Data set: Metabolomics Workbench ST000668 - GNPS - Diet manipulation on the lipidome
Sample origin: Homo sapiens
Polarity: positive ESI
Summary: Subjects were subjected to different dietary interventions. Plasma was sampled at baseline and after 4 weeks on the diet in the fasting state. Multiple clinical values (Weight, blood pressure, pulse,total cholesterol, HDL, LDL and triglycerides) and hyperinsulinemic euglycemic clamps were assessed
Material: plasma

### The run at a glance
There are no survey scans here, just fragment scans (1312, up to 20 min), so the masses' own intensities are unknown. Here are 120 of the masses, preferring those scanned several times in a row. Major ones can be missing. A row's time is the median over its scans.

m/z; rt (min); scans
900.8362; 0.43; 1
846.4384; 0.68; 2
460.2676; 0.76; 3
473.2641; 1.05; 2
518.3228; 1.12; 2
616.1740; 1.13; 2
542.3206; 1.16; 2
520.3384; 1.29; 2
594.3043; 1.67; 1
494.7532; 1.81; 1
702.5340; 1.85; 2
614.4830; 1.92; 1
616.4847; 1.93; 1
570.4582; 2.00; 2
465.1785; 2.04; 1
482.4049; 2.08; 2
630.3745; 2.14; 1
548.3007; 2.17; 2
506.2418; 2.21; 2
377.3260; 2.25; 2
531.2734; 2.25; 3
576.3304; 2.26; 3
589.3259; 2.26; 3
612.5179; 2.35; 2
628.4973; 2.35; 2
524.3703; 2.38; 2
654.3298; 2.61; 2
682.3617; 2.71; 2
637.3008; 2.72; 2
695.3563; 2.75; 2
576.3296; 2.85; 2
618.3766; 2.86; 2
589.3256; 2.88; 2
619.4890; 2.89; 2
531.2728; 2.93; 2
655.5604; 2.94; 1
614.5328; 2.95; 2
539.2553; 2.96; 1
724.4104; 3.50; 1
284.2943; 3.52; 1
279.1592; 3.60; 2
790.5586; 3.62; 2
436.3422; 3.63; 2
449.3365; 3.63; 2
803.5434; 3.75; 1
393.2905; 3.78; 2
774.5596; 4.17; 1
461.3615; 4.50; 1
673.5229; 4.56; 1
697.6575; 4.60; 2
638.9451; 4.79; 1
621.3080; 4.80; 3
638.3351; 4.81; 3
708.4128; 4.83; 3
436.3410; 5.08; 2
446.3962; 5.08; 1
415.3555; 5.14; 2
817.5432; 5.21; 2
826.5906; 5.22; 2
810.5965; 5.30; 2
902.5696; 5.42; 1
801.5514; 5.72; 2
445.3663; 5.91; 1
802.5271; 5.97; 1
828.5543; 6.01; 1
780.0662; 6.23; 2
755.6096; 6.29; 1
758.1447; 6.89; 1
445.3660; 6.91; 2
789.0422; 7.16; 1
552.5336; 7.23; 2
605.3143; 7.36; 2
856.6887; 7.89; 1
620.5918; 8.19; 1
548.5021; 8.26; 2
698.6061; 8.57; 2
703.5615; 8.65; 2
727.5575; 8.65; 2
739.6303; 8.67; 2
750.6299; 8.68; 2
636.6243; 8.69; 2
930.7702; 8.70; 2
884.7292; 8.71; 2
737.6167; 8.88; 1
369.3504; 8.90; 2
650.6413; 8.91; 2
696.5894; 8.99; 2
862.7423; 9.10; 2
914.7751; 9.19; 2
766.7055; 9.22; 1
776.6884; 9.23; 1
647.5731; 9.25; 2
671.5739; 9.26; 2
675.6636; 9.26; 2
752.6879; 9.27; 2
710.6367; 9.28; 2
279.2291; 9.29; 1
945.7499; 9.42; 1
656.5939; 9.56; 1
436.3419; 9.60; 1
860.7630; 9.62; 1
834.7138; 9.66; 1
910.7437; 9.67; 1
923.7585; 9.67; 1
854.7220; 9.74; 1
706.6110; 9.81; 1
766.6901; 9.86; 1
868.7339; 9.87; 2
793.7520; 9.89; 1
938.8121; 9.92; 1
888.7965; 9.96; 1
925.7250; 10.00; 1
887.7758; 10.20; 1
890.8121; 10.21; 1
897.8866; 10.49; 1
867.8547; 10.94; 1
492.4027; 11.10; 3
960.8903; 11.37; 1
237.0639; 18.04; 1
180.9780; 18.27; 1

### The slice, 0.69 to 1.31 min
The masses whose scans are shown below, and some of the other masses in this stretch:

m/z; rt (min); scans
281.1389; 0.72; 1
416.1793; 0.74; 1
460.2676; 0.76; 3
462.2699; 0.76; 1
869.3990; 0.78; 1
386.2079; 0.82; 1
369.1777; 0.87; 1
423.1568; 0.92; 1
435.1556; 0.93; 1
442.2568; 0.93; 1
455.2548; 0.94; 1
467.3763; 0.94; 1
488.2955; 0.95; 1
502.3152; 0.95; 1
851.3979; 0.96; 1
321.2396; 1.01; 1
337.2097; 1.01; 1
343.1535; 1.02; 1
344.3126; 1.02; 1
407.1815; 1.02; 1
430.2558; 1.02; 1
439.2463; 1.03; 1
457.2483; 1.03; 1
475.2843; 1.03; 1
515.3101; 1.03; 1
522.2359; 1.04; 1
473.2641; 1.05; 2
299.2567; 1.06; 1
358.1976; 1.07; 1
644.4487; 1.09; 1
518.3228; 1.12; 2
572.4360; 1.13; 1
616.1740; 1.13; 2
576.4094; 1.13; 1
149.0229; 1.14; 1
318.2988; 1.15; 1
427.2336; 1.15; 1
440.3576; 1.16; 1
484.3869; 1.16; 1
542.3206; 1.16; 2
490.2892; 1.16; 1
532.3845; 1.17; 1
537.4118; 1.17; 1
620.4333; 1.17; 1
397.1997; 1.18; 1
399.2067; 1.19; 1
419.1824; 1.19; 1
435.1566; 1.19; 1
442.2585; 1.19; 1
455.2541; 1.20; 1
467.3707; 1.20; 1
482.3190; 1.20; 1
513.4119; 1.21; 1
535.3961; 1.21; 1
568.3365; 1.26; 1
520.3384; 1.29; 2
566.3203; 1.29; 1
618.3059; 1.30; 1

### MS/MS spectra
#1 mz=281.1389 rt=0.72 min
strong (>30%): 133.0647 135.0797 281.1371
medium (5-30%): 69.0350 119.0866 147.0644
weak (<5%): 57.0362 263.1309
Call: Likely formula C15H20O5 ([M+H]+, ion C15H21O5+).
Peak assignments:
281.1371 = C15H21O5+ precursor
147.0644 = C6H11O4+ loss of C9H10O
135.0797 = C9H11O+ loss of C6H10O4
133.0647 = C9H9O+ loss of C6H12O4
119.0866 = C9H11+ loss of C6H10O5

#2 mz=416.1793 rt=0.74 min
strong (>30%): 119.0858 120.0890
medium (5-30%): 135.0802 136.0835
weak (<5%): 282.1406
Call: Tentative formulas, best first: C21H26N3O6+ 0.53. Top candidate: [M+H]+ of C21H25N3O6. Under C21H26N3O6+: assigned ions: 135.0802 C9H11O+, 119.0858 C9H11+.

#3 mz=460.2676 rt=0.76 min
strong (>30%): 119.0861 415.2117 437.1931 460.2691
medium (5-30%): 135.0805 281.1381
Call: Best ion formula, uncertain: C26H38NO6+.
Peak assignments:
460.2691 = C26H38NO6+ precursor
415.2117 = C24H31O6+ loss of C2H7N
281.1381 = C15H21O5+ loss of C11H17NO
135.0805 = C9H11O+
119.0861 = C9H11+

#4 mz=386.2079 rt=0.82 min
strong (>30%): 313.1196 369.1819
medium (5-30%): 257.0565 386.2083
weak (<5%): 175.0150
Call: Best ion formula, uncertain: C19H33NO5P+.
Peak assignments:
386.2083 = C19H33NO5P+ precursor
369.1819 = C19H30O5P+ loss of NH3
313.1196 = C15H22O5P+ loss of C4H11N
257.0565 = C11H14O5P+ loss of C8H19N
175.0150 = C6H8O4P+

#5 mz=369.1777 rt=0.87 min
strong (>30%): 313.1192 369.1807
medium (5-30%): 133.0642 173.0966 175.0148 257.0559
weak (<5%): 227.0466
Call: Best ion formula, uncertain: C21H25N2O4+.
Peak assignments:
369.1807 = C21H25N2O4+ precursor
313.1192 = C17H17N2O4+ loss of C4H8
257.0559 = C13H9N2O4+ loss of C8H16
227.0466 = C12H7N2O3+ loss of C9H18O
173.0966 = C12H13O+ loss of C9H12N2O3
133.0642 = C9H9O+

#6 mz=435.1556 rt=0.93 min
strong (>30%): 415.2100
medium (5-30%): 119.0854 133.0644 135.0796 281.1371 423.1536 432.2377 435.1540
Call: Best ion formula, uncertain: C24H28KO5+. This ion alone may not settle the call. Much of the strong signal is not assigned to this ion.

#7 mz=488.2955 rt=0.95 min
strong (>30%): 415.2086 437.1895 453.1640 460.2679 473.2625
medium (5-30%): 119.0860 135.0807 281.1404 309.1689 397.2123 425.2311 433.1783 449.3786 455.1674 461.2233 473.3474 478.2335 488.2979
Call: Losses from the precursor: C2H4 to 460.2679. Fragments with one fitting formula: 119.0860 C9H11+.

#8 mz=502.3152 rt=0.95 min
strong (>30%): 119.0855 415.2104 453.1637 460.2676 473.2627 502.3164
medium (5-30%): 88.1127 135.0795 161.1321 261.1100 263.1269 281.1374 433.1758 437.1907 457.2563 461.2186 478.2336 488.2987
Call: Best ion formula, uncertain: C29H44NO6+.
Peak assignments:
502.3164 = C29H44NO6+ precursor
488.2987 = C28H42NO6+ loss of CH2
460.2676 = C26H38NO6+ loss of C3H6
457.2563 = C27H37O6+ loss of C2H7N
415.2104 = C24H31O6+ loss of C5H13N
281.1374 = C15H21O5+
263.1269 = C15H19O4+
161.1321 = C12H17+
135.0795 = C9H11O+
119.0855 = C9H11+
88.1127 = C5H14N+

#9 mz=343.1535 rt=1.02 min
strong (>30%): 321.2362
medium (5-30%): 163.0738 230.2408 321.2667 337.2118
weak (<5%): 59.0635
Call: Best ion formula, uncertain: C20H23O5+. This scan alone may not settle the call. Much of the strong signal is not assigned to this ion.

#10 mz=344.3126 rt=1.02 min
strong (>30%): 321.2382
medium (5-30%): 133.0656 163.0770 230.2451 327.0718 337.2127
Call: Best ion formula, uncertain: C20H42NO3+. This scan alone may not settle the call. Much of the strong signal is not assigned to this ion.

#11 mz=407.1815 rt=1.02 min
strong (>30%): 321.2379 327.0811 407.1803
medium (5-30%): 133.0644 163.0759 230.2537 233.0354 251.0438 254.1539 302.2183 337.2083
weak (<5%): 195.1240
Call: Ion formula C23H28NaO5+; adduct and structure open. This ion alone may not settle the call. Much of the strong signal is not assigned to this ion.

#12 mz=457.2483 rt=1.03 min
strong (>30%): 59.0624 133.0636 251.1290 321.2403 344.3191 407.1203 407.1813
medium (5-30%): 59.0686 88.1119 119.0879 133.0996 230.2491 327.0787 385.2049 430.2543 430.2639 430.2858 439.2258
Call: Fragments with one fitting formula: 88.1119 C5H14N+.

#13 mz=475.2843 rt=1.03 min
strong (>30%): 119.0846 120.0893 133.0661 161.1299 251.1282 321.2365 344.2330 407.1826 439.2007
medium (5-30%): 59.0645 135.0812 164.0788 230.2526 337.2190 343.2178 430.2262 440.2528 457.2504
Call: Losses from the precursor: C2H7N to 430.2262. Fragments with one fitting formula: 135.0812 C9H11O+.

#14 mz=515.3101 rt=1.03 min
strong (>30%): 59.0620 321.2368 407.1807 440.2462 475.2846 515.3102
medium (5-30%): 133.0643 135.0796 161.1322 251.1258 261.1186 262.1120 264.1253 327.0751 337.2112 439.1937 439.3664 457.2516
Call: Fragments with one fitting formula: 161.1322 C12H17+.

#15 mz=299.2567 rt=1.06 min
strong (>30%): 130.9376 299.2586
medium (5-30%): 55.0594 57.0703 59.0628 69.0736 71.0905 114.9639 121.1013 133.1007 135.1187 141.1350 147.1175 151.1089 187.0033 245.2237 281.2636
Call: Ion formula C18H35O3+; adduct and structure open. This scan alone may not settle the call. Much of the strong signal is not assigned to this ion.

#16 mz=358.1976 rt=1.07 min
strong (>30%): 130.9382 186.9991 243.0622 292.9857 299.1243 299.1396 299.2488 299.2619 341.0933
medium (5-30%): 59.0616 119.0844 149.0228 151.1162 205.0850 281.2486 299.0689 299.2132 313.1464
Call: Best ion formula, uncertain: C21H28NO4+. This scan alone may not settle the call. Much of the strong signal is not assigned to this ion.

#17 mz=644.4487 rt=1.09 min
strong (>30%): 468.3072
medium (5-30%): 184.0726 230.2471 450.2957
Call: Tentative formulas, best first: C38H62NO7+ 0.32; C36H63NNaO7+ 0.10.

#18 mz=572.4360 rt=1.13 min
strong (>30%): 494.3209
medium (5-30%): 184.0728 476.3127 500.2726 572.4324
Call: Ion formula C28H62NO10+; adduct and structure open. This scan alone may not settle the call. Much of the strong signal is not assigned to this ion.

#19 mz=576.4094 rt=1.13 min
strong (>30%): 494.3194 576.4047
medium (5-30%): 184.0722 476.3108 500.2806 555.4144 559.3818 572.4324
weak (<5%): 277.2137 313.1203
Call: Best ion formula, uncertain: C30H58NO9+. The call may need more than this one scan.

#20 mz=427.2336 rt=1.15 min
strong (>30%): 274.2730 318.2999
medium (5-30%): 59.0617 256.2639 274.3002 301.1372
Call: Best ion formula, uncertain: C23H31N4O4+. This ion alone may not settle the call. Much of the strong signal is not assigned to this ion.

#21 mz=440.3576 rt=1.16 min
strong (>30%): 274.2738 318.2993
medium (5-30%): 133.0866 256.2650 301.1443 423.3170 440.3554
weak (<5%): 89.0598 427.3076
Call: Best ion formula, uncertain: C22H50NO7+. Class: Organooxygen compounds. This scan alone may not settle the call.
Peak assignments:
440.3554 = C22H50NO7+ precursor
318.2993 = C18H40NO3+ loss of C4H10O4
274.2738 = C16H36NO2+ loss of C6H14O5
133.0866 = C6H13O3+
89.0598 = C4H9O2+

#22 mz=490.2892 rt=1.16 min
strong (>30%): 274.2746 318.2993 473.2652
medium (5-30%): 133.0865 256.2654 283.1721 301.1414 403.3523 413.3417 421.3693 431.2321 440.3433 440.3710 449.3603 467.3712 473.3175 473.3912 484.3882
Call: Best ion formula, uncertain: C26H40N3O6+.

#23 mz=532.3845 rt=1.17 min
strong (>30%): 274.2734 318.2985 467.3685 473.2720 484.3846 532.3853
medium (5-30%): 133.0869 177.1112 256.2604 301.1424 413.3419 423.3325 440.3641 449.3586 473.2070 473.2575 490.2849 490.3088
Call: Best ion formula, uncertain: C28H54NO8+. This scan alone may not settle the call.

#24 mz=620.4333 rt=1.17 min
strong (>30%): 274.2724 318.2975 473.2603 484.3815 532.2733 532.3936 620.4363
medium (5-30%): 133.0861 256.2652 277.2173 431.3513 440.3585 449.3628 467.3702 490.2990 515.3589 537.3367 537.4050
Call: Best ion formula, uncertain: C32H62NO10+. This scan alone may not settle the call.
Peak assignments:
620.4363 = C32H62NO10+ precursor
537.4050 = C31H55NO6+•
515.3589 = C28H51O8+ loss of C4H11NO2
490.2990 = C24H44NO9+ loss of C8H18O
484.3815 = C31H50NO3+
467.3702 = C28H51O5+ loss of C4H11NO5
277.2173 = C18H29O2+
274.2724 = C16H36NO2+
256.2652 = C16H34NO+
133.0861 = C6H13O3+

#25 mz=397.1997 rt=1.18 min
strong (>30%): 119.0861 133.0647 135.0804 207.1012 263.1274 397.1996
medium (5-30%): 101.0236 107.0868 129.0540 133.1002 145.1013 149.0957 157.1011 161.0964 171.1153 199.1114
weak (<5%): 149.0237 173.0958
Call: Best ion formula, uncertain: C24H29O5+.
Peak assignments:
397.1996 = C24H29O5+ precursor
263.1274 = C15H19O4+ loss of C9H10O
207.1012 = C12H15O3+ loss of C12H14O2
199.1114 = C14H15O+ loss of C10H14O4
173.0958 = C12H13O+
161.0964 = C11H13O+
157.1011 = C12H13+
149.0957 = C10H13O+
149.0237 = C8H5O3+
145.1013 = C11H13+
135.0804 = C9H11O+
133.1002 = C10H13+
133.0647 = C9H9O+
129.0540 = C6H9O3+
119.0861 = C9H11+
101.0236 = C4H5O3+
Possible structures for C24H30O6 [M+H-H2O]+ (probability):
Dimethyldibenzylidene sorbitol, Cc1ccc(C2OC3COC(c4ccc(C)c(C)c4)OC3C(C(O)CO)O2)cc1C 10%
Cc1cc(C)cc(C2OC3COC(c4cc(C)cc(C)c4)OC3C(C(O)CO)O2)c1 3%
none of these 87%

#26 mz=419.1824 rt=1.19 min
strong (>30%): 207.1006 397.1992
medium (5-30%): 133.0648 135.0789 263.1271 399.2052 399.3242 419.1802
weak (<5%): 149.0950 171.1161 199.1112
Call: Best ion formula, uncertain: C24H28NaO5+.

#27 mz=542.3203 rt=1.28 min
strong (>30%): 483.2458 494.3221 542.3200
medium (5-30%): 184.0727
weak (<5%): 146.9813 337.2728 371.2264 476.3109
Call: Ion formula C26H50NNaO7P+; adduct and structure open. Class: Glycerophospholipids. This ion alone may not settle the call.
Peak assignments:
542.3200 = C26H50NNaO7P+ precursor
483.2458 = C23H41NaO7P+ loss of C3H9N
146.9813 = C2H5NaO4P+

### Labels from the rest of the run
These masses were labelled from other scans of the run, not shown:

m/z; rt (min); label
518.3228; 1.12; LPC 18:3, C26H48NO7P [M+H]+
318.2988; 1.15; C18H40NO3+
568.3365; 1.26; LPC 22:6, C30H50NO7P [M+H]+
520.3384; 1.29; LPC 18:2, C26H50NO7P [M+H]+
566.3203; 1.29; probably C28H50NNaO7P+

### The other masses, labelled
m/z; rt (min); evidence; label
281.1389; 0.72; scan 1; probably C15H20O5 [M+H]+
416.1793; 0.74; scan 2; not assigned
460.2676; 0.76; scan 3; tentatively C26H38NO6+
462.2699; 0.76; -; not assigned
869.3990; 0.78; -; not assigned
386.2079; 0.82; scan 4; tentatively C19H33NO5P+
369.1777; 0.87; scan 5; tentatively C21H25N2O4+
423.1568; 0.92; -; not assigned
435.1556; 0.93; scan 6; tentatively C24H28KO5+ (the spectrum may be mixed)
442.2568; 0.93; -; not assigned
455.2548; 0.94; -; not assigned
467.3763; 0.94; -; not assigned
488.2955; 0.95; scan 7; not assigned
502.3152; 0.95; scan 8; tentatively C29H44NO6+
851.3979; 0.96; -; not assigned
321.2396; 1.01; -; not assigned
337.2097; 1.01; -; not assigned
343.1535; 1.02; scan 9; tentatively C20H23O5+ (the spectrum may be mixed)
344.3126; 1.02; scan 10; tentatively C20H42NO3+ (the spectrum may be mixed)
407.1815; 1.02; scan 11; probably C23H28NaO5+ (the spectrum may be mixed)
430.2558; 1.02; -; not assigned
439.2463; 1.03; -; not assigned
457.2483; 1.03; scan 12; not assigned
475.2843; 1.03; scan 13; not assigned
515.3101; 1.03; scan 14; not assigned
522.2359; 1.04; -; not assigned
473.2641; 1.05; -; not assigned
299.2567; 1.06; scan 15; probably C18H35O3+ (the spectrum may be mixed)
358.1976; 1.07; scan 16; tentatively C21H28NO4+ (the spectrum may be mixed)
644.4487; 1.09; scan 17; not assigned
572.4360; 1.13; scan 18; probably C28H62NO10+ (the spectrum may be mixed)
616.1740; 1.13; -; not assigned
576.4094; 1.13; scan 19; tentatively C30H58NO9+
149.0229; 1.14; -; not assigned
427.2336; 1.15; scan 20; tentatively C23H31N4O4+ (the spectrum may be mixed)
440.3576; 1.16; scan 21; tentatively C22H50NO7+
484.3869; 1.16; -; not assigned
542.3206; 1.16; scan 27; probably C26H50NNaO7P+
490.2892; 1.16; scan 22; tentatively C26H40N3O6+
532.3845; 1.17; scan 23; tentatively C28H54NO8+
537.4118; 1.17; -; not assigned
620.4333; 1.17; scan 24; tentatively C32H62NO10+
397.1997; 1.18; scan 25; tentatively C24H29O5+
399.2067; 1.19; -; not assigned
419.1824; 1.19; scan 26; tentatively C24H28NaO5+
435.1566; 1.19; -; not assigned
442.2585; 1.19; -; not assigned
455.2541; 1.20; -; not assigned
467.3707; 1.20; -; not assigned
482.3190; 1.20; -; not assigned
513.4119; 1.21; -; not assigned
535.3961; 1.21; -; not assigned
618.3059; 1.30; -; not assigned